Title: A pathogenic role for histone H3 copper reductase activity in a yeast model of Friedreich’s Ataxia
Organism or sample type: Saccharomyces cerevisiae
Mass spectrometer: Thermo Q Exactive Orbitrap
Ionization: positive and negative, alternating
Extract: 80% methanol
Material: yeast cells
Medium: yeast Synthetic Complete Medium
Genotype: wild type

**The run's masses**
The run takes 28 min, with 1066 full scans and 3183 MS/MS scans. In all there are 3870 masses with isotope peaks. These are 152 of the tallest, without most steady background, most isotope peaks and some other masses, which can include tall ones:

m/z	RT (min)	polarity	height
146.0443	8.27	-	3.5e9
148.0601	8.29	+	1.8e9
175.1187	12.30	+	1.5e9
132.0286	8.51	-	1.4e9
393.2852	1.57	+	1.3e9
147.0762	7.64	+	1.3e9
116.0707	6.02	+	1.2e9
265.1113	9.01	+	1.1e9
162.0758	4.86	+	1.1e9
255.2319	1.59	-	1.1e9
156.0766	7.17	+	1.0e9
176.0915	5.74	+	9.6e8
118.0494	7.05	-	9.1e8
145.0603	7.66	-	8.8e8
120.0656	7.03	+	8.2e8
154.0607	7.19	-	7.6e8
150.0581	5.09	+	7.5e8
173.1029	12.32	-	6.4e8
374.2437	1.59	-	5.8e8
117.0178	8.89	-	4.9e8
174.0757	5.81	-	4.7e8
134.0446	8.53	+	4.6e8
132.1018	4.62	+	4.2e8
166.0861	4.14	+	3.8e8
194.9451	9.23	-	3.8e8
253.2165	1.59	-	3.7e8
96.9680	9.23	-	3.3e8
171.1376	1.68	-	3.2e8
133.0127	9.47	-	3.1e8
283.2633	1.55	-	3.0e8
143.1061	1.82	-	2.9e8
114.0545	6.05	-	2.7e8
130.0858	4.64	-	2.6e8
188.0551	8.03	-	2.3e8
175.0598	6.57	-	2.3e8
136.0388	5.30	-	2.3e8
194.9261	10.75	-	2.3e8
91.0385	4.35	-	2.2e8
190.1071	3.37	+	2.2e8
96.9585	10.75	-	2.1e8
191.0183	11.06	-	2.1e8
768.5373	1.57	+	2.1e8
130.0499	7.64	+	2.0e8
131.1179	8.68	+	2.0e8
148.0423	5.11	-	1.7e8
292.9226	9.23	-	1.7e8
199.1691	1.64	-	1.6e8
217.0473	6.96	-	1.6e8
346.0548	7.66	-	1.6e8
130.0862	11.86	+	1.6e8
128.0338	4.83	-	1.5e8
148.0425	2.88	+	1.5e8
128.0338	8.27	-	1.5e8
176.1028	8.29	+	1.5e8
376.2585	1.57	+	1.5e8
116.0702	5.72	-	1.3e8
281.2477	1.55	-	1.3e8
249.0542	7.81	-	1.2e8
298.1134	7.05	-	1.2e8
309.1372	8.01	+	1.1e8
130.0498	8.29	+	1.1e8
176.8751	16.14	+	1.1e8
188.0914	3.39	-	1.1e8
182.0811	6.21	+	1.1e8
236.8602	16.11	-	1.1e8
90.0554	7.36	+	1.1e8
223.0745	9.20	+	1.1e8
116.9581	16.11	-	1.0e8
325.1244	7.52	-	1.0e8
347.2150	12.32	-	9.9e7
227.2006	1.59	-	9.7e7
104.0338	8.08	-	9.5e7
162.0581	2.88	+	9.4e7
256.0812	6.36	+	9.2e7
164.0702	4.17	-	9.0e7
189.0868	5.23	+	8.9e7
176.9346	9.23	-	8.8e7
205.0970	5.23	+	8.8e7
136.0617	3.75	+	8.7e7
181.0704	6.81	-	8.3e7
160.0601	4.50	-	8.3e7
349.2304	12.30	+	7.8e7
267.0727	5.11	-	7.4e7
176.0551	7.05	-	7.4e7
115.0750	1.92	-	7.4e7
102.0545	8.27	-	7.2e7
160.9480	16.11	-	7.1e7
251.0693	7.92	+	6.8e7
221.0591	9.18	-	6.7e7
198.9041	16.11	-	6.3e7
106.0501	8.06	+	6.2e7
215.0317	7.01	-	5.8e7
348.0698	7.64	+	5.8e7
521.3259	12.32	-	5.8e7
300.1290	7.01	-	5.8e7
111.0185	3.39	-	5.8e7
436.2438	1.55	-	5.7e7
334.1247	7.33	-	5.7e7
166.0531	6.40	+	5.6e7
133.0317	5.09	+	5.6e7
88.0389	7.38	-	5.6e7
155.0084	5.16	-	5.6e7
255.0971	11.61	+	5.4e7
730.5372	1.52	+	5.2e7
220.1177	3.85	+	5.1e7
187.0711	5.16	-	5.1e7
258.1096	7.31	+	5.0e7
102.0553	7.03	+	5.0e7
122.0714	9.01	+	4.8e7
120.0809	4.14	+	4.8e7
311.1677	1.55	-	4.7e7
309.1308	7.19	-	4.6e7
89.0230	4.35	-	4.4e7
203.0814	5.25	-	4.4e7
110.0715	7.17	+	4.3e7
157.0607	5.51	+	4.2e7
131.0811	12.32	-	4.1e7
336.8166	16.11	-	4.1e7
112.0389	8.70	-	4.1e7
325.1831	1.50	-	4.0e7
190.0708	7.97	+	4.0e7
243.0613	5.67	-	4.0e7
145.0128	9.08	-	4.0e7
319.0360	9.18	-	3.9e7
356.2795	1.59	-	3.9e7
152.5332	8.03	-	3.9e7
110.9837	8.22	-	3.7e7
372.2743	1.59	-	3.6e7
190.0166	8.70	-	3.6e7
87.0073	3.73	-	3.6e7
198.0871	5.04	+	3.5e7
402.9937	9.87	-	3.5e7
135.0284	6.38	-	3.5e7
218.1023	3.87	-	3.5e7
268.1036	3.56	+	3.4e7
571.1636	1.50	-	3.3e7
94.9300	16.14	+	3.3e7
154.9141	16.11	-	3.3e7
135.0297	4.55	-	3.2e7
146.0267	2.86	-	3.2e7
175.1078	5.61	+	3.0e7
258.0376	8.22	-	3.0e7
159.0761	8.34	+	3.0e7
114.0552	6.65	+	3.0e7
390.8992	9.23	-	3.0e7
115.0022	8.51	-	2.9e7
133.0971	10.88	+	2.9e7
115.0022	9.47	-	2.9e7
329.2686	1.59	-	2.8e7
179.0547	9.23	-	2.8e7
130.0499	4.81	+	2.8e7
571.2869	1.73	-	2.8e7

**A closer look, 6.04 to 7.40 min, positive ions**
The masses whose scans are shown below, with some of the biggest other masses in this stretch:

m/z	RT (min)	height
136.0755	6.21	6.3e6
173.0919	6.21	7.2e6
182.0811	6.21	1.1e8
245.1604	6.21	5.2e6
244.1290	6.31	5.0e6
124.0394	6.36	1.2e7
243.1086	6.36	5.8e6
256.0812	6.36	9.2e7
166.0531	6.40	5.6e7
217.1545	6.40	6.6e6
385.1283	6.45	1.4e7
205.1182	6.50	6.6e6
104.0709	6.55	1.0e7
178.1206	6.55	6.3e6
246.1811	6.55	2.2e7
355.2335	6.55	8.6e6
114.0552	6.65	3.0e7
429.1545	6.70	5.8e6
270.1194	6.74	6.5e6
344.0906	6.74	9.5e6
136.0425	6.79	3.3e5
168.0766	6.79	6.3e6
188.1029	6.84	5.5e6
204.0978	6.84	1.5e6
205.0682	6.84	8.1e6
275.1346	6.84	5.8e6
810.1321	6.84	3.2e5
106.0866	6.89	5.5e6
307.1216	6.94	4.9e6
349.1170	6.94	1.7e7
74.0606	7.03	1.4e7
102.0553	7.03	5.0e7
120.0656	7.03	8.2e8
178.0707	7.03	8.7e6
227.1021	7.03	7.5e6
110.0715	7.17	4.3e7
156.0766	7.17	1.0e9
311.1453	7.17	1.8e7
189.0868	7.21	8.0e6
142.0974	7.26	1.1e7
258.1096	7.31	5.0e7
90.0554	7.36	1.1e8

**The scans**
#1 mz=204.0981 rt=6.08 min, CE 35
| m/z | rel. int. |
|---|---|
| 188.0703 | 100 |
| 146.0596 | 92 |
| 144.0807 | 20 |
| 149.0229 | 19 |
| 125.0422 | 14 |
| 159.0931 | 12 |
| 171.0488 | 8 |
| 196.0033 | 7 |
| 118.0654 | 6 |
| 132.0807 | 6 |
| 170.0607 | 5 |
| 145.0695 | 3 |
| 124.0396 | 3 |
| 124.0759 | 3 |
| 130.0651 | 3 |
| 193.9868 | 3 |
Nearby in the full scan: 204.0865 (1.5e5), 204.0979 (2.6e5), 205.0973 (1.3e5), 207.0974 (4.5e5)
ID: Unassigned.

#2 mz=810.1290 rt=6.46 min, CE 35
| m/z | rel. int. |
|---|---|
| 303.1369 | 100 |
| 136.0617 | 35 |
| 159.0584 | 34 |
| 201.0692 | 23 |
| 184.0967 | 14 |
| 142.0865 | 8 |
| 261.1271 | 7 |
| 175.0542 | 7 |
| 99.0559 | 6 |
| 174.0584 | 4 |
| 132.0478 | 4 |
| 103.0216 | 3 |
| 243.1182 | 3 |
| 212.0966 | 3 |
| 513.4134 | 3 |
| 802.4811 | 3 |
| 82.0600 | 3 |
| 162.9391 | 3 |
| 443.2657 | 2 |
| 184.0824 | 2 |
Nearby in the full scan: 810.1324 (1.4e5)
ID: [M+H]+ of C23H38N7O17P3S, probably Acetyl-CoA, CC(=O)SCCNC(=O)CCNC(=O)C(O)C(C)(C)COP(=O)(O)OP(=O)(O)OCC1OC(n2cnc3c(N)ncnc32)C(O)C1OP(=O)(O)O. Likely class: Fatty Acyls.
Annotated peaks:
m/z 99.0559 C4H7N2O+
m/z 132.0478 C5H10NOS+
m/z 136.0617 C5H6N5+ protonated adenine
m/z 142.0865 C7H12NO2+
m/z 159.0584 C6H11N2OS+
Ranked candidates for C23H38N7O17P3S [M+H]+:
Acetyl-CoA, CC(=O)SCCNC(=O)CCNC(=O)C(O)C(C)(C)COP(=O)(O)OP(=O)(O)OCC1OC(n2cnc3c(N)ncnc32)C(O)C1OP(=O)(O)O: 82%
not listed: 18%

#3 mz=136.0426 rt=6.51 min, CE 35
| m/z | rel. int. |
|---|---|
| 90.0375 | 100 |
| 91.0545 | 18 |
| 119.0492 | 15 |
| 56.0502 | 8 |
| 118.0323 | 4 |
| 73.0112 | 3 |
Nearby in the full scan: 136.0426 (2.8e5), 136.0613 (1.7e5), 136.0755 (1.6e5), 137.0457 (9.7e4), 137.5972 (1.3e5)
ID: Neutral losses: CH2O2 to 90.0375. Low-mass fragments fit 56.0502 C3H6N+. The spectrum may be mixed.

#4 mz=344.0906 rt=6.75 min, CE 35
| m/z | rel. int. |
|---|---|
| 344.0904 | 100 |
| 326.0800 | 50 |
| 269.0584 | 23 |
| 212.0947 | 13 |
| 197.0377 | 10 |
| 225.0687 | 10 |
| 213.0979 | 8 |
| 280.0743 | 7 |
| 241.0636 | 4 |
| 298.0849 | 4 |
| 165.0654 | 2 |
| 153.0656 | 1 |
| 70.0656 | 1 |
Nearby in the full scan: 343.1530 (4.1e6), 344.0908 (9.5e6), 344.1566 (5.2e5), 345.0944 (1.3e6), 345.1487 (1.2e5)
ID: Likely formula C13H17N3O6S ([M+H]+, ion C13H18N3O6S+).
Annotated peaks:
m/z 165.0654 C8H9N2O2+
m/z 197.0377 C8H9N2O2S+
m/z 213.0979 C10H15NO4+•
m/z 225.0687 C10H13N2O2S+
m/z 241.0636 C10H13N2O3S+
m/z 269.0584 C11H13N2O4S+
m/z 280.0743 C12H14N3O3S+
m/z 298.0849 C12H16N3O4S+
m/z 326.0800 C13H16N3O5S+
m/z 344.0904 C13H18N3O6S+ (precursor)

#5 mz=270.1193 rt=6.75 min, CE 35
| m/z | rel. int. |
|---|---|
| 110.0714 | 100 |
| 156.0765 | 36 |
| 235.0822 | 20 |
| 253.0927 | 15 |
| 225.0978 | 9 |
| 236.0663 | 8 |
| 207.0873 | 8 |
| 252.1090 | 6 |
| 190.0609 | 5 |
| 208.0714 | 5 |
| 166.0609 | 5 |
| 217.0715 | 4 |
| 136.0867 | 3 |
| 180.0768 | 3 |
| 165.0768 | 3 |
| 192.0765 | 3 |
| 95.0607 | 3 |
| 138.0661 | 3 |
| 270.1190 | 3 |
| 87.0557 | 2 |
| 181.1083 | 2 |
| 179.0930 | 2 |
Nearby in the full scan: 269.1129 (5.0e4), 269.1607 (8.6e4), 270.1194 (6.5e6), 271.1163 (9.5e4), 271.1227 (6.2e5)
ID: [M+H]+ of C10H15N5O4; a weak lead is Histidinyl-Asparagine, NC(=O)CC(NC(=O)C(N)Cc1cnc[nH]1)C(=O)O or something close to it. Likely class: Carboxylic acids and derivatives.
Annotated peaks:
m/z 110.0714 C5H8N3+
m/z 156.0765 C6H10N3O2+
m/z 166.0609 C7H8N3O2+
m/z 190.0609 C9H8N3O2+
m/z 207.0873 C9H11N4O2+
m/z 208.0714 C9H10N3O3+
m/z 225.0978 C9H13N4O3+
m/z 235.0822 C10H11N4O3+
m/z 252.1090 C10H14N5O3+
m/z 253.0927 C10H13N4O4+
m/z 270.1190 C10H16N5O4+ (precursor)
Ranked candidates for C10H15N5O4 [M+H]+:
Histidinyl-Asparagine, NC(=O)CC(NC(=O)C(N)Cc1cnc[nH]1)C(=O)O: 7%
Asparaginyl-Histidine, NC(=O)CC(N)C(=O)NC(Cc1c[nH]cn1)C(=O)O: 6%
not listed: 87%

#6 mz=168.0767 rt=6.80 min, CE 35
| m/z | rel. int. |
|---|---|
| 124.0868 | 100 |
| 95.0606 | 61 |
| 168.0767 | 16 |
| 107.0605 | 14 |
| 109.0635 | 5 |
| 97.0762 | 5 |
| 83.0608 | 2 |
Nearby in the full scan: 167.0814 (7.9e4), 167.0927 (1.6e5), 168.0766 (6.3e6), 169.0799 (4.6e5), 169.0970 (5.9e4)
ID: [M+H]+ of C7H9N3O2: Spinacine, O=C(O)C1Cc2[nH]cnc2CN1.
Annotated peaks:
m/z 95.0606 C5H7N2+
m/z 97.0762 C5H9N2+
m/z 107.0605 C6H7N2+
m/z 124.0868 C6H10N3+
m/z 168.0767 C7H10N3O2+ (precursor)
Ranked candidates for C7H9N3O2 [M+H]+:
Spinacine, O=C(O)C1Cc2[nH]cnc2CN1: 97%
not listed: 3%

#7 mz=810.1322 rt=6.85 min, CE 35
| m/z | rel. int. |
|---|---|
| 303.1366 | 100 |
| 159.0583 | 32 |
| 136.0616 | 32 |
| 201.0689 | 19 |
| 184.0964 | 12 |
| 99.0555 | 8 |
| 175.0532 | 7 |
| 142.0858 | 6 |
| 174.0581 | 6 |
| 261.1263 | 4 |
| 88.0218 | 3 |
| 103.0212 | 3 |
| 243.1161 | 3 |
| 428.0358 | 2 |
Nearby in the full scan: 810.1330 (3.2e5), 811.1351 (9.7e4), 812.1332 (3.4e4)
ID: Formula C23H38N7O17P3S, ion [M+H]+. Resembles Acetyl-CoA (c1nc2c(N)ncnc2n1C1OC(COP(=O)(O)OP(=O)(O)OCC(C)(C)C(O)C(O)=NCCC(O)=NCCSC(C)=O)C(OP(=O)(O)O)C1O) but not peak for peak; possibly an isomer. Class: Lipids and lipid-like molecules / Fatty Acyls.
Annotated peaks:
m/z 159.0583 C6H11N2OS+

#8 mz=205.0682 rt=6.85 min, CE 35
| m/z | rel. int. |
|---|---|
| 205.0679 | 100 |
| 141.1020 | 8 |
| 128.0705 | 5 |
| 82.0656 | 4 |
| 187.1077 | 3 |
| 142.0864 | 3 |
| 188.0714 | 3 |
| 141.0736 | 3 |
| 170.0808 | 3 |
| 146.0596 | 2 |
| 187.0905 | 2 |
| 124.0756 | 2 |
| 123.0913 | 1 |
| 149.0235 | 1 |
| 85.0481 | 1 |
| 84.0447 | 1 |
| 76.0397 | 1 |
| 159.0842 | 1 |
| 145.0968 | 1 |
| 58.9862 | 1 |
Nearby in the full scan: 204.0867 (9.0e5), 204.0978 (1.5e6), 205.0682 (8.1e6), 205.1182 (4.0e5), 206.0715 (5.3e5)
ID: Best ion formula, uncertain: C6H14NaO6+.

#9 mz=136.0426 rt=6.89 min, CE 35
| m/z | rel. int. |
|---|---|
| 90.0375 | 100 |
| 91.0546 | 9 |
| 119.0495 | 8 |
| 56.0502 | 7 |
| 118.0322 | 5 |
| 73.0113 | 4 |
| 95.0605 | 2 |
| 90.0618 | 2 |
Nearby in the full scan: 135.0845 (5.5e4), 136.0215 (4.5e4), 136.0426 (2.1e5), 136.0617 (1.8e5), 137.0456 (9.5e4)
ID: Neutral losses: CH2O2 to 90.0375. Low-mass fragments fit 56.0502 C3H6N+. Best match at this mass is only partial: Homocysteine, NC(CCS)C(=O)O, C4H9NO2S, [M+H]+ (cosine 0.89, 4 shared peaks). The spectrum may be mixed.

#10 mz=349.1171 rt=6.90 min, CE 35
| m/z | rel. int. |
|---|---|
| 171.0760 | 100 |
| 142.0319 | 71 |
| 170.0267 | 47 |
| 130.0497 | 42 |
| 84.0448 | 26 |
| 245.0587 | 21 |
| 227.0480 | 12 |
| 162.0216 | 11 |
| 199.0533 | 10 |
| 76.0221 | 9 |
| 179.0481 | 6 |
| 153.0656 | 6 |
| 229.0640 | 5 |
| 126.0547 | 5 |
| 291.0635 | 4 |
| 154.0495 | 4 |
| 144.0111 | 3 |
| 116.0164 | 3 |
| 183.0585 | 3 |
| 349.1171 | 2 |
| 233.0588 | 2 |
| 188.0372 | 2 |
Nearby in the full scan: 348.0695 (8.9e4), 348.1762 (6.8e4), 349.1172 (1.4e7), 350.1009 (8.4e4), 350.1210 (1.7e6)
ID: Likely formula C12H20N4O6S ([M+H]+, ion C12H21N4O6S+). Likely class: Carboxylic acids and derivatives.
Annotated peaks:
m/z 76.0221 C2H6NS+
m/z 84.0448 C4H6NO+
m/z 126.0547 C6H8NO2+
m/z 130.0497 C5H8NO3+
m/z 142.0319 C6H8NOS+
m/z 153.0656 C7H9N2O2+
m/z 154.0495 C7H8NO3+
m/z 162.0216 C5H8NO3S+
m/z 170.0267 C7H8NO2S+
m/z 171.0760 C7H11N2O3+
m/z 179.0481 C5H11N2O3S+
m/z 199.0533 C8H11N2O2S+
m/z 227.0480 C9H11N2O3S+
m/z 229.0640 C9H13N2O3S+
m/z 245.0587 C9H13N2O4S+
m/z 291.0635 C10H15N2O6S+
m/z 349.1171 C12H21N4O6S+ (precursor)

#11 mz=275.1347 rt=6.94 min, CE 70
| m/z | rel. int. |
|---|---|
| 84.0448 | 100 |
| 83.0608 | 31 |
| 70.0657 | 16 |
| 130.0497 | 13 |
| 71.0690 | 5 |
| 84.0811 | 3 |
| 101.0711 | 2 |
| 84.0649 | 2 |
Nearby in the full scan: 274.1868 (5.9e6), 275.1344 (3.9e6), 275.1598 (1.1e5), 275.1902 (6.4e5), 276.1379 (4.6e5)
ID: Likely formula C10H18N4O5 ([M+H]+, ion C10H19N4O5+). Likely class: Carboxylic acids and derivatives.
Annotated peaks:
m/z 70.0657 C4H8N+
m/z 83.0608 C4H7N2+
m/z 84.0448 C4H6NO+
m/z 130.0497 C5H8NO3+
Ranked candidates for C10H18N4O5 [M+H]+:
H-Gln-Gln-OH, NC(=O)CCC(N)C(=O)NC(CCC(N)=O)C(=O)O: 16%
Glutaminyl-Gamma-glutamate, NC(=O)CCC(N)C(=O)NC(=O)CCC(N)C(=O)O: 3%
not listed: 81%

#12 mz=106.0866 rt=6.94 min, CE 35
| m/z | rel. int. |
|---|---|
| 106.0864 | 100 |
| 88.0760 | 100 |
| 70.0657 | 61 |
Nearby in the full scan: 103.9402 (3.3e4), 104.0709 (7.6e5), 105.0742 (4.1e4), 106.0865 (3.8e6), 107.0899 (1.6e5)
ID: [M+H]+ of C4H11NO2, probably Diethanolamine, OCCNCCO. Likely class: Organonitrogen compounds.
Annotated peaks:
m/z 70.0657 C4H8N+
m/z 88.0760 C4H10NO+
m/z 106.0864 C4H12NO2+ (precursor)
Ranked candidates for C4H11NO2 [M+H]+:
Diethanolamine, OCCNCCO: 87%
not listed: 13%

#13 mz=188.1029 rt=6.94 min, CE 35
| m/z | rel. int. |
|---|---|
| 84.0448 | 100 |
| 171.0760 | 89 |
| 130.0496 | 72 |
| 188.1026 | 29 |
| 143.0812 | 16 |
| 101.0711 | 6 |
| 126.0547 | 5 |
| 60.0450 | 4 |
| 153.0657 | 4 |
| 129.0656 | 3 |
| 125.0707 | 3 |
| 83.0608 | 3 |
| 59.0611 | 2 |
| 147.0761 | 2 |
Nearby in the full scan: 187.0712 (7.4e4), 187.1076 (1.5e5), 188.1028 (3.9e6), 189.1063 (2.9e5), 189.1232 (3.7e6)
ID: Likely formula C7H13N3O3 ([M+H]+, ion C7H14N3O3+). Likely class: Carboxylic acids and derivatives.
Annotated peaks:
m/z 60.0450 C2H6NO+
m/z 84.0448 C4H6NO+
m/z 101.0711 C4H9N2O+
m/z 126.0547 C6H8NO2+
m/z 130.0496 C5H8NO3+
m/z 143.0812 C6H11N2O2+
m/z 153.0657 C7H9N2O2+
m/z 171.0760 C7H11N2O3+
m/z 188.1026 C7H14N3O3+ (precursor)
Ranked candidates for C7H13N3O3 [M+H]+:
CC(=N)NC(=O)CCC(N)C(=O)O (in silico): 13%
CC(=O)NC(CCC(=N)N)C(=O)O (in silico): 5%
5-amino-2-(1-aminoethylideneamino)-5-oxopentanoic acid, CC(N)=NC(CCC(N)=O)C(=O)O: 5%
not listed: 77%

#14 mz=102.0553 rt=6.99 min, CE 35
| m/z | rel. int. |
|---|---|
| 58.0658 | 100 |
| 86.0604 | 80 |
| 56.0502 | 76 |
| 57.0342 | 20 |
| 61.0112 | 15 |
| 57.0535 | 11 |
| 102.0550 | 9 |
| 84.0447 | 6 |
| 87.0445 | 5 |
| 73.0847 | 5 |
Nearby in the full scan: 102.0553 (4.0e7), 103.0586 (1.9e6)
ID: Composition C4H8NO2+; not identified further.
Annotated peaks:
m/z 56.0502 C3H6N+
m/z 57.0342 C3H5O+
m/z 58.0658 C3H8N+
m/z 84.0447 C4H6NO+
m/z 102.0550 C4H8NO2+ (precursor)

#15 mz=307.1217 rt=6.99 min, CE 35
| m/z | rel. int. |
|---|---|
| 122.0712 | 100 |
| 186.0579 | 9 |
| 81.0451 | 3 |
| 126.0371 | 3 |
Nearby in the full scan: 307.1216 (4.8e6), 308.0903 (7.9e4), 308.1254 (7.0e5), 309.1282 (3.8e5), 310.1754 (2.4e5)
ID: Likely formula C14H19N4O2S ([M]+, ion C14H19N4O2S+). Likely class: Diazines.
Annotated peaks:
m/z 122.0712 C6H8N3+
m/z 186.0579 C8H12NO2S+
Ranked candidates for C14H19N4O2S [M]+:
CC(=O)OCCc1sc[n+](Cc2cnc(C)nc2N)c1C: 44%
CC(=O)Nc1nc(C)ncc1C[n+]1csc(CCO)c1C (in silico): 6%
not listed: 50%

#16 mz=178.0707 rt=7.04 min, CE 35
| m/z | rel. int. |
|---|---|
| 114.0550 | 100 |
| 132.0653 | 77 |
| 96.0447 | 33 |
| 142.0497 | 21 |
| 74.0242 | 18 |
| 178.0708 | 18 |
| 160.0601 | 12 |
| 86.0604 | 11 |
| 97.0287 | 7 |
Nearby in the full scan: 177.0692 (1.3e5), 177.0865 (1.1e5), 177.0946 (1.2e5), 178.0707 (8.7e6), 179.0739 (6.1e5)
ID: Composition C6H12NO5+; not identified further. Likely class: Carboxylic acids and derivatives.
Annotated peaks:
m/z 74.0242 C2H4NO2+
m/z 86.0604 C4H8NO+
m/z 96.0447 C5H6NO+
m/z 97.0287 C5H5O2+
m/z 114.0550 C5H8NO2+
m/z 132.0653 C5H10NO3+
m/z 142.0497 C6H8NO3+
m/z 160.0601 C6H10NO4+
m/z 178.0708 C6H12NO5+ (precursor)

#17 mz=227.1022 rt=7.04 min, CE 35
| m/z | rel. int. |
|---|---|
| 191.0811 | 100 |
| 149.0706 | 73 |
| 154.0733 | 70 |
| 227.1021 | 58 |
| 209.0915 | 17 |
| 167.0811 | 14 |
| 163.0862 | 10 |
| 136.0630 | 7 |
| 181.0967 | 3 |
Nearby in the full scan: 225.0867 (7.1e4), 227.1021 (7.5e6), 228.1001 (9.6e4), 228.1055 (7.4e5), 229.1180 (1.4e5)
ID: Likely formula C10H14N2O4 ([M+H]+, ion C10H15N2O4+).
Annotated peaks:
m/z 149.0706 C8H9N2O+
m/z 154.0733 C7H10N2O2+•
m/z 163.0862 C9H11N2O+
m/z 167.0811 C8H11N2O2+
m/z 191.0811 C10H11N2O2+
m/z 209.0915 C10H13N2O3+
m/z 227.1021 C10H15N2O4+ (precursor)

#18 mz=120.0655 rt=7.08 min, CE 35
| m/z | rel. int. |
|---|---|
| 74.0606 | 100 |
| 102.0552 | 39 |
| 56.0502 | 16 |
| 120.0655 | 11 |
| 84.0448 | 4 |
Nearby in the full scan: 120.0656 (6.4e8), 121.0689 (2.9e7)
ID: Likely formula C4H9NO3 ([M+H]+, ion C4H10NO3+). Likely class: Carboxylic acids and derivatives.
Annotated peaks:
m/z 56.0502 C3H6N+
m/z 74.0606 C3H8NO+
m/z 84.0448 C4H6NO+
m/z 102.0552 C4H8NO2+
m/z 120.0655 C4H10NO3+ (precursor)

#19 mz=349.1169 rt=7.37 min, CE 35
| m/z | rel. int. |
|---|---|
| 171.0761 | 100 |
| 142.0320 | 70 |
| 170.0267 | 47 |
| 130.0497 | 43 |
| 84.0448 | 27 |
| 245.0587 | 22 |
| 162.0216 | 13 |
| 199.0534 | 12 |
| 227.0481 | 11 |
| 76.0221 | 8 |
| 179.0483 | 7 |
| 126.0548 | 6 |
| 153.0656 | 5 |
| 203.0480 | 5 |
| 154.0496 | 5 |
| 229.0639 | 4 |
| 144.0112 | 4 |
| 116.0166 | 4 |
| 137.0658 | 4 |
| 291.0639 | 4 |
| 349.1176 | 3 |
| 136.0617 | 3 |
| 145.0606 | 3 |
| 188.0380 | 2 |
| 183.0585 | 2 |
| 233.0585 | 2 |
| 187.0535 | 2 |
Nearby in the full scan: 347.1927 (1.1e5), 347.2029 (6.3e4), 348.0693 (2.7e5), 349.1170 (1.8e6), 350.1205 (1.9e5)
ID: Likely formula C12H20N4O6S ([M+H]+, ion C12H21N4O6S+). Likely class: Carboxylic acids and derivatives.
Annotated peaks:
m/z 76.0221 C2H6NS+
m/z 84.0448 C4H6NO+
m/z 116.0166 C4H6NOS+
m/z 126.0548 C6H8NO2+
m/z 130.0497 C5H8NO3+
m/z 142.0320 C6H8NOS+
m/z 144.0112 C5H6NO2S+
m/z 153.0656 C7H9N2O2+
m/z 154.0496 C7H8NO3+
m/z 162.0216 C5H8NO3S+
m/z 170.0267 C7H8NO2S+
m/z 171.0761 C7H11N2O3+
m/z 179.0483 C5H11N2O3S+
m/z 199.0534 C8H11N2O2S+
m/z 203.0480 C7H11N2O3S+
m/z 227.0481 C9H11N2O3S+
m/z 229.0639 C9H13N2O3S+
m/z 245.0587 C9H13N2O4S+
m/z 349.1176 C12H21N4O6S+ (precursor)

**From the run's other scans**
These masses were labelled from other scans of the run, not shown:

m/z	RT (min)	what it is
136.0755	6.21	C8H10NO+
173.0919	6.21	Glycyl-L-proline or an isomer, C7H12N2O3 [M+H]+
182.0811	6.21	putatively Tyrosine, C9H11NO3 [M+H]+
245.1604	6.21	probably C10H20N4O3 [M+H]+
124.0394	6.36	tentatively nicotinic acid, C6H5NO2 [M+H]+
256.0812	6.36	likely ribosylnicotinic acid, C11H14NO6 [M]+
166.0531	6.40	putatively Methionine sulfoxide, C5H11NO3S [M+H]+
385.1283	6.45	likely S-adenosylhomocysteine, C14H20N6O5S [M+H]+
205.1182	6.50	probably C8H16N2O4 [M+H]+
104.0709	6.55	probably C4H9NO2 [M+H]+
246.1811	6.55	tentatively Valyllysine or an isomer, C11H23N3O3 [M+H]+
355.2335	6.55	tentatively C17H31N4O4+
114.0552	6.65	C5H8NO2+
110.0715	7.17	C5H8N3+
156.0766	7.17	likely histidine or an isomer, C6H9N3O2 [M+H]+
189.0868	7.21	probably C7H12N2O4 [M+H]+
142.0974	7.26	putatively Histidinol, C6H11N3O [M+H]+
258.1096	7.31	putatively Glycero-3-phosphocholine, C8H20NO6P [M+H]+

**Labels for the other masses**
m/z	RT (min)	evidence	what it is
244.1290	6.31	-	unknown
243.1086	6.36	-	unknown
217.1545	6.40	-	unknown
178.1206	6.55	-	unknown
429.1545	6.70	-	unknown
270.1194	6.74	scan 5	tentatively Histidinyl-Asparagine or an isomer, C10H15N5O4 [M+H]+
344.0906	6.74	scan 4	probably C13H17N3O6S [M+H]+
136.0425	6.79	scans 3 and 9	unknown
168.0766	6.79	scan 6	Spinacine, C7H9N3O2 [M+H]+
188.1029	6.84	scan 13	probably C7H13N3O3 [M+H]+
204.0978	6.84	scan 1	unknown
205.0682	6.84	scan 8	tentatively C6H14NaO6+
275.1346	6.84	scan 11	probably C10H18N4O5 [M+H]+
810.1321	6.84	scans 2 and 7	likely Acetyl-CoA, C23H38N7O17P3S [M+H]+
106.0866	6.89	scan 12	likely Diethanolamine, C4H11NO2 [M+H]+, usually a lab contaminant
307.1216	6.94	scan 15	probably C14H19N4O2S [M]+
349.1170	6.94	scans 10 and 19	probably C12H20N4O6S [M+H]+
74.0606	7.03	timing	probably an in-source fragment of the molecule that gives 120.0656 (C4H9NO3)
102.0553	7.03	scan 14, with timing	C4H8NO2+, probably an in-source fragment of the molecule that gives 120.0656 (C4H9NO3)
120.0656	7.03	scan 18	probably C4H9NO3 [M+H]+
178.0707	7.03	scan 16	C6H12NO5+
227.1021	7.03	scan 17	probably C10H14N2O4 [M+H]+
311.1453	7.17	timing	probably [2M+H]+ of the molecule that gives 156.0766 (likely histidine or an isomer)
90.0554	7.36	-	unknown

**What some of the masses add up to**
- At 7.03 min, 3 masses probably come from one molecule, C4H9NO3: 120.0656 [M+H]+, 74.0606 fragment and 102.0553 fragment.
- At 7.17 min, 2 masses probably come from one molecule, likely histidine or an isomer (C6H9N3O2): 156.0766 [M+H]+ and 311.1453 [2M+H]+.